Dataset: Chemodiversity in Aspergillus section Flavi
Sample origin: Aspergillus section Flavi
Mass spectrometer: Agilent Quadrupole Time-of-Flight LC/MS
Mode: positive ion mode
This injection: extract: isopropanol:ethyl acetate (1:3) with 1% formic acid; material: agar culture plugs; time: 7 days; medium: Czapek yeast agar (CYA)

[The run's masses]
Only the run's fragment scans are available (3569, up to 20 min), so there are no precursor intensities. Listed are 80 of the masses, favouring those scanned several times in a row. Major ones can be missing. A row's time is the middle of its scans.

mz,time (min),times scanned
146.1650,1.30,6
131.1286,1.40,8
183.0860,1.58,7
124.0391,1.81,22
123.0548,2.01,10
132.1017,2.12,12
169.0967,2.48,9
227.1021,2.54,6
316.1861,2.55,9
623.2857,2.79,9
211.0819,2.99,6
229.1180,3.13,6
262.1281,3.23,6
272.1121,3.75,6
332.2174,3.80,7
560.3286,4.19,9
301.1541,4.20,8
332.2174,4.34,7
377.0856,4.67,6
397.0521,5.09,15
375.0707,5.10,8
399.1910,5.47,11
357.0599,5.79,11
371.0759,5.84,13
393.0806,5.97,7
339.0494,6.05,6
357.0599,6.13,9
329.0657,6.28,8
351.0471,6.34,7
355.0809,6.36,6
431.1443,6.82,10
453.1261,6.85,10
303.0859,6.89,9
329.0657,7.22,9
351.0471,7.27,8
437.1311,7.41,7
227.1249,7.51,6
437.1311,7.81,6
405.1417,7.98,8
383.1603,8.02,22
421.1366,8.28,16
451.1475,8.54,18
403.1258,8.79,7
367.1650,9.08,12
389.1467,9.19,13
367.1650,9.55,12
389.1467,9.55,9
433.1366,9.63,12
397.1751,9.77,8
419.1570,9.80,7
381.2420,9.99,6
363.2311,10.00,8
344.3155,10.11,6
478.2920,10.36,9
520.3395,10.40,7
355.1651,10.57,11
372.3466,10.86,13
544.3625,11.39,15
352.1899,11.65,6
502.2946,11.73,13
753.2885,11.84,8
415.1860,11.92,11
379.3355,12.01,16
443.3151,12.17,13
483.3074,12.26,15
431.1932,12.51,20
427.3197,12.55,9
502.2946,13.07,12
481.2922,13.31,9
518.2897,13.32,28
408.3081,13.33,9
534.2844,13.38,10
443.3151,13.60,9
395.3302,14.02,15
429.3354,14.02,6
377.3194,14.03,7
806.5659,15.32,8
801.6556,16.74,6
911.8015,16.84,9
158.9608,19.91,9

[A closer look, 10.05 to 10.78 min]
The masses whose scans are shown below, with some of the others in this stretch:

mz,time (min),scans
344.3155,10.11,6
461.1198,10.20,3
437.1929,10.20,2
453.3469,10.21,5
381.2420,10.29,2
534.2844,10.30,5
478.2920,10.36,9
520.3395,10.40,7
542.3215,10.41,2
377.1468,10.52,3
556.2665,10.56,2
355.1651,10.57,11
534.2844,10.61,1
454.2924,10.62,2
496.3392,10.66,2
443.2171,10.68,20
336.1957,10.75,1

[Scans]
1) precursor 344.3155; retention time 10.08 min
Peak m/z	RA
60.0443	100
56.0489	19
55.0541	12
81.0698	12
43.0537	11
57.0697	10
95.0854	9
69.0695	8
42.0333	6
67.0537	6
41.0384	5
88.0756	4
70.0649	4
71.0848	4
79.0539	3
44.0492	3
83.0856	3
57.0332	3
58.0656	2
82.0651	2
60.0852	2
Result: Likely formula C20H41NO3 ([M+H]+, ion C20H42NO3+). Confidence 0.91.
Fragment ions:
- 41.0384 C3H5+
- 42.0333 C2H4N+
- 43.0537 C3H7+
- 55.0541 C4H7+
- 56.0489 C3H6N+
- 57.0697 C4H9+
- 60.0443 C2H6NO+
- 67.0537 C5H7+
- 69.0695 C5H9+
- 81.0698 C6H9+
- 88.0756 C4H10NO+
- 95.0854 C7H11+
Candidates for C20H41NO3 [M+H]+, with the chance of each:
- 4-(hydroxymethyl)-2-methyl-6-tetradecyl-1,3-oxazinan-5-ol, CCCCCCCCCCCCCCC1OC(C)NC(CO)C1O, p=0.18
- none of these, p=0.82

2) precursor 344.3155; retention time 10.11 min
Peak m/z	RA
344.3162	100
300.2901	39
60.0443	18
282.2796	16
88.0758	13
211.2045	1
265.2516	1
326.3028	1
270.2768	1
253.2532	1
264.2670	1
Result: Ion formula C20H42NO3+; adduct and structure open. Confidence 0.98.
Fragment ions:
- 60.0443 C2H6NO+
- 88.0758 C4H10NO+
- 282.2796 C18H36NO+ (loss of C2H6O2)
- 300.2901 C18H38NO2+ (loss of C2H4O)
- 344.3162 precursor
Candidates for C20H41NO3 [M+H]+, with the chance of each:
- 4-(hydroxymethyl)-2-methyl-6-tetradecyl-1,3-oxazinan-5-ol, CCCCCCCCCCCCCCC1OC(C)NC(CO)C1O, p=0.39
- none of these, p=0.61

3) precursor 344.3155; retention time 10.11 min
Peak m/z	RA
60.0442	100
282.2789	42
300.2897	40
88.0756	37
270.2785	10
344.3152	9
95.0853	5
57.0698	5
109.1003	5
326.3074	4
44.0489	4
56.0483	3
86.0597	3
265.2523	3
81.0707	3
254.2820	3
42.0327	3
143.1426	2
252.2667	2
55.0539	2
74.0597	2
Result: Ion formula C20H42NO3+; adduct and structure open. Confidence 0.98.
Fragment ions:
- 57.0698 C4H9+
- 60.0442 C2H6NO+
- 88.0756 C4H10NO+
- 95.0853 C7H11+
- 109.1003 C8H13+
- 270.2785 C17H36NO+ (loss of C3H6O2)
- 282.2789 C18H36NO+ (loss of C2H6O2)
- 300.2897 C18H38NO2+ (loss of C2H4O)
- 344.3152 precursor
Candidates for C20H41NO3 [M+H]+, with the chance of each:
- 4-(hydroxymethyl)-2-methyl-6-tetradecyl-1,3-oxazinan-5-ol, CCCCCCCCCCCCCCC1OC(C)NC(CO)C1O, p=0.39
- none of these, p=0.61

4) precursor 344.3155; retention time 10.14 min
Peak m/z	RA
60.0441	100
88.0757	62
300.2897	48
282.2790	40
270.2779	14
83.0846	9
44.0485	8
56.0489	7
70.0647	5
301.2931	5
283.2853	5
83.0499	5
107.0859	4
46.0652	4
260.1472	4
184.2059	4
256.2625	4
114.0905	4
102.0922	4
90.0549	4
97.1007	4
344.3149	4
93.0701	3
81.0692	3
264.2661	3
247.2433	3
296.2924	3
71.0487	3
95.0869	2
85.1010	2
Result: Ion formula C20H42NO3+; adduct and structure open. Confidence 0.98.
Fragment ions:
- 44.0485 C2H6N+
- 46.0652 C2H8N+
- 56.0489 C3H6N+
- 60.0441 C2H6NO+
- 70.0647 C4H8N+
- 83.0499 C5H7O+
- 83.0846 C6H11+
- 88.0757 C4H10NO+
- 107.0859 C8H11+
- 184.2059 C12H26N+
- 270.2779 C17H36NO+ (loss of C3H6O2)
- 282.2790 C18H36NO+ (loss of C2H6O2)
- 300.2897 C18H38NO2+ (loss of C2H4O)
- 344.3149 precursor
Candidates for C20H41NO3 [M+H]+, with the chance of each:
- 4-(hydroxymethyl)-2-methyl-6-tetradecyl-1,3-oxazinan-5-ol, CCCCCCCCCCCCCCC1OC(C)NC(CO)C1O, p=0.39
- none of these, p=0.61

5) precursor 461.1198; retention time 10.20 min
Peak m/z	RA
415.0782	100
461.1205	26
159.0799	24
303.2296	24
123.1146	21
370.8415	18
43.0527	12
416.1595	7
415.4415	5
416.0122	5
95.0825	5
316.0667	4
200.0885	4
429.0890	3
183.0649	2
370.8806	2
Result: Precursor loses C2H6O to 415.0782. Formula candidates: C24H22NaO8+ 0.25.

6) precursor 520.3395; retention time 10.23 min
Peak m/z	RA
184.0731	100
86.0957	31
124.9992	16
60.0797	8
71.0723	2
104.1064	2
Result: [M+H]+ of LPC 18:2, C26H50NO7P (rule-based lipid annotation).
Fragment ions:
- 60.0797 C3H10N+
- 86.0957 C5H12N+
- 124.9992 C2H6O4P+
- 184.0731 C5H15NO4P+

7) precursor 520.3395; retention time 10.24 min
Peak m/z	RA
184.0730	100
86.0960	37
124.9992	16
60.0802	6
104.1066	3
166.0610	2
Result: lysophosphatidylcholine; LPC 18:2; C26H50NO7P; [M+H]+. Double-bond position and branching are not determined.
Fragment ions:
- 60.0802 C3H10N+
- 86.0960 C5H12N+
- 124.9992 C2H6O4P+
- 184.0730 C5H15NO4P+

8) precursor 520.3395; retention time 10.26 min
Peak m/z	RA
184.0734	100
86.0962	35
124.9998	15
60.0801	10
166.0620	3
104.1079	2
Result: Level 3: LPC 18:2 | C26H50NO7P | [M+H]+.
Fragment ions:
- 60.0801 C3H10N+
- 86.0962 C5H12N+
- 124.9998 C2H6O4P+
- 184.0734 C5H15NO4P+

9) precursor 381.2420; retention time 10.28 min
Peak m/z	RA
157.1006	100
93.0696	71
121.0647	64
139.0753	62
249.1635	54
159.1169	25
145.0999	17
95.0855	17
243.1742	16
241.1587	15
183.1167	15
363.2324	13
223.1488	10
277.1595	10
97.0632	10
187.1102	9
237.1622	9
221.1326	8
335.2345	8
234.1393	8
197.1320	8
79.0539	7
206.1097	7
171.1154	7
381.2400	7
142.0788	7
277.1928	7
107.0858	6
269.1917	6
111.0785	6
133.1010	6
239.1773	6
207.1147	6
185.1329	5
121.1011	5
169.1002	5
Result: Ion formula C25H33O3+; adduct and structure open. Confidence 0.99.
Fragment ions:
- 79.0539 C6H7+
- 93.0696 C7H9+
- 95.0855 C7H11+
- 107.0858 C8H11+
- 121.0647 C8H9O+
- 121.1011 C9H13+
- 133.1010 C10H13+
- 139.0753 C8H11O2+
- 145.0999 C11H13+
- 157.1006 C12H13+
- 159.1169 C12H15+
- 169.1002 C13H13+
- 171.1154 C13H15+
- 183.1167 C14H15+
- 185.1329 C14H17+
- 197.1320 C15H17+
- 221.1326 C17H17+
- 237.1622 C18H21+
- 241.1587 C17H21O+
- 243.1742 C17H23O+
- 249.1635 C19H21+
- 335.2345 C24H31O+ (loss of CH2O2)
- 363.2324 C25H31O2+ (loss of H2O)
- 381.2400 precursor

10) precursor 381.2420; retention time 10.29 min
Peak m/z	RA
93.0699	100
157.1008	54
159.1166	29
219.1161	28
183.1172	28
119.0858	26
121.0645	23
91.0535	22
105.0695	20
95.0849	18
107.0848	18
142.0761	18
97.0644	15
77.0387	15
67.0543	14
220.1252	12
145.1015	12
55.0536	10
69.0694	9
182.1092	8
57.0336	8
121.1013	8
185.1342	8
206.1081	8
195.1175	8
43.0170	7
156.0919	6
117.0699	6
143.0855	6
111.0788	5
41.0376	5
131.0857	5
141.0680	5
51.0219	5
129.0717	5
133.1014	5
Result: Ion formula probably C25H33O3+. Confidence 0.78.
Fragment ions:
- 41.0376 C3H5+
- 43.0170 C2H3O+
- 51.0219 C4H3+
- 55.0536 C4H7+
- 57.0336 C3H5O+
- 67.0543 C5H7+
- 69.0694 C5H9+
- 77.0387 C6H5+
- 91.0535 C7H7+
- 93.0699 C7H9+
- 95.0849 C7H11+
- 97.0644 C6H9O+
- 105.0695 C8H9+
- 107.0848 C8H11+
- 117.0699 C9H9+
- 119.0858 C9H11+
- 121.0645 C8H9O+
- 121.1013 C9H13+
- 131.0857 C10H11+
- 133.1014 C10H13+
- 143.0855 C11H11+
- 145.1015 C11H13+
- 157.1008 C12H13+
- 159.1166 C12H15+
- 183.1172 C14H15+
- 219.1161 C17H15+

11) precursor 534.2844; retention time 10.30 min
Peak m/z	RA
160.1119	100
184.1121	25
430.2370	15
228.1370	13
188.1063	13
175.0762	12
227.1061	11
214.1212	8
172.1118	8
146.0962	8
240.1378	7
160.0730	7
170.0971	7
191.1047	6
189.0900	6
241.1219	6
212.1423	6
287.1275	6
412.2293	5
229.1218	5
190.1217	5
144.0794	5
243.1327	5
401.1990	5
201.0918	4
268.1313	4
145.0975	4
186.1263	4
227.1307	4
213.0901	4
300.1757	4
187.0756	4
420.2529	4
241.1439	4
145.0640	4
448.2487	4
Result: Likely formula C32H39NO6 ([M+H]+, ion C32H40NO6+). A better scan would help confirm this. Confidence 0.77.
Fragment ions:
- 144.0794 C10H10N+
- 146.0962 C10H12N+
- 160.1119 C11H14N+
- 172.1118 C12H14N+
- 184.1121 C13H14N+
- 186.1263 C13H16N+
- 188.1063 C12H14NO+
- 189.0900 C12H13O2+
- 190.1217 C12H16NO+
- 212.1423 C15H18N+
- 214.1212 C14H16NO+
- 227.1061 C15H15O2+
- 228.1370 C15H18NO+
- 229.1218 C15H17O2+
- 240.1378 C16H18NO+
- 241.1219 C16H17O2+
- 268.1313 C17H18NO2+
- 287.1275 C17H19O4+
- 430.2370 C28H32NO3+

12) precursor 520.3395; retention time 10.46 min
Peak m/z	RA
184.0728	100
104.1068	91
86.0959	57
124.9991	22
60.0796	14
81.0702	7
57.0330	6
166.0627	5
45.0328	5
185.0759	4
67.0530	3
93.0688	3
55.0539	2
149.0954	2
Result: lysophosphatidylcholine; LPC 18:2; C26H50NO7P; [M+H]+.
Fragment ions:
- 45.0328 C2H5O+
- 57.0330 C3H5O+
- 81.0702 C6H9+
- 86.0959 C5H12N+
- 104.1068 C5H14NO+
- 124.9991 C2H6O4P+
- 166.0627 C5H13NO3P+
- 184.0728 C5H15NO4P+

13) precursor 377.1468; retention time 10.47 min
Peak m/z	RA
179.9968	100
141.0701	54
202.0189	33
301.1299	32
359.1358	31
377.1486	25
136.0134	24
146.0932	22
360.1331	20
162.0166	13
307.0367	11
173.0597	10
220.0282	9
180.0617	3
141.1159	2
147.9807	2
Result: Ion formula probably C20H22N2NaO4+. This ion alone may not settle the call. Confidence 0.78.
Fragment ions:
- 141.0701 C11H9+
- 146.0932 C8H13NNa+
- 162.0166 C6H5NNaO3+
- 173.0597 C11H9O2+
- 301.1299 C18H18N2NaO+ (loss of C2H4O3)
- 359.1358 C20H20N2NaO3+ (loss of H2O)
- 377.1486 precursor

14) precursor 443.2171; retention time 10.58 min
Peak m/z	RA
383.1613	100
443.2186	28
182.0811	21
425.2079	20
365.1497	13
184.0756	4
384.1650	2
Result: Ion formula C24H31N2O6+; adduct and structure open.

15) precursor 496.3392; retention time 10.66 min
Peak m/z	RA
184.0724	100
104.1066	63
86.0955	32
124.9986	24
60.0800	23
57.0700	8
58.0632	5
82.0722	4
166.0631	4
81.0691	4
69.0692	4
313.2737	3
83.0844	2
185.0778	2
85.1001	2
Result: Level 3: LPC 16:0 | C24H50NO7P | [M+H]+. The spectrum gives chain length, not branching or attachment site.
Fragment ions:
- 57.0700 C4H9+
- 60.0800 C3H10N+
- 86.0955 C5H12N+
- 104.1066 C5H14NO+
- 124.9986 C2H6O4P+
- 184.0724 C5H15NO4P+

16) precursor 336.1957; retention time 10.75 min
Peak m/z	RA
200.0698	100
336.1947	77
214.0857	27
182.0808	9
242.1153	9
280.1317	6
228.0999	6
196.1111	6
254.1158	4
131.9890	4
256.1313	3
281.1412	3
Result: Tentatively CC=CC1Oc2c(-c3ccccc3)c[nH]c(=O)c2C2C(C)CCCC12 (C22H25NO2, [M+H]+). Confidence 0.58.
Fragment ions:
- 196.1111 C14H14N+
- 200.0698 C12H10NO2+
- 214.0857 C13H12NO2+
- 254.1158 C16H16NO2+ (loss of C6H10)
- 280.1317 C18H18NO2+ (loss of C4H8)
- 336.1947 precursor
Candidates for C22H25NO2 [M+H]+, with the chance of each:
- CC=CC1Oc2c(-c3ccccc3)c[nH]c(=O)c2C2C(C)CCCC12, p=0.58
- CC1CCCC2C=CC(C)C3(C(=O)NC=C(c4ccccc4)C3=O)C12, p=0.03
- none of these, p=0.39

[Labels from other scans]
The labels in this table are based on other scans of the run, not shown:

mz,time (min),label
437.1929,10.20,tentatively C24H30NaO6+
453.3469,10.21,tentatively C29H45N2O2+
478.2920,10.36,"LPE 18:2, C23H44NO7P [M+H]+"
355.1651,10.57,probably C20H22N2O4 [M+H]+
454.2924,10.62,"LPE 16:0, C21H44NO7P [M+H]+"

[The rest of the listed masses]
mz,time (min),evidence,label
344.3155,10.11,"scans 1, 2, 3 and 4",probably C20H41NO3 [M+H]+
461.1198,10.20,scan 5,unknown
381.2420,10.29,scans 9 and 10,C25H33O3+
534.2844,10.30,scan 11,probably C32H39NO6 [M+H]+
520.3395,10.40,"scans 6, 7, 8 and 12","LPC 18:2, C26H50NO7P [M+H]+"
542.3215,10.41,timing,probably [M+Na]+ of the molecule that gives 520.3395 (LPC 18:2)
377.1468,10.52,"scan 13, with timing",probably [M+Na]+ of the molecule that gives 355.1651 (C20H22N2O4)
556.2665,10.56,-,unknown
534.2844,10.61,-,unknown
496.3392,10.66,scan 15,"LPC 16:0, C24H50NO7P [M+H]+"
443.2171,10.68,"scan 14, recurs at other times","probably C24H31N2O6+ (perhaps background, or a peak's tail)"
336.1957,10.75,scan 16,"tentatively CC=CC1Oc2c(-c3ccccc3)c[nH]c(=O)c2C2C(C)CCCC12, C22H25NO2 [M+H]+"

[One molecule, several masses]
- At 10.40 min, 2 masses probably come from one molecule, LPC 18:2 (C26H50NO7P): 520.3395 [M+H]+ and 542.3215 [M+Na]+.
- At 10.57 min, 2 masses probably come from one molecule, C20H22N2O4: 355.1651 [M+H]+ and 377.1468 [M+Na]+.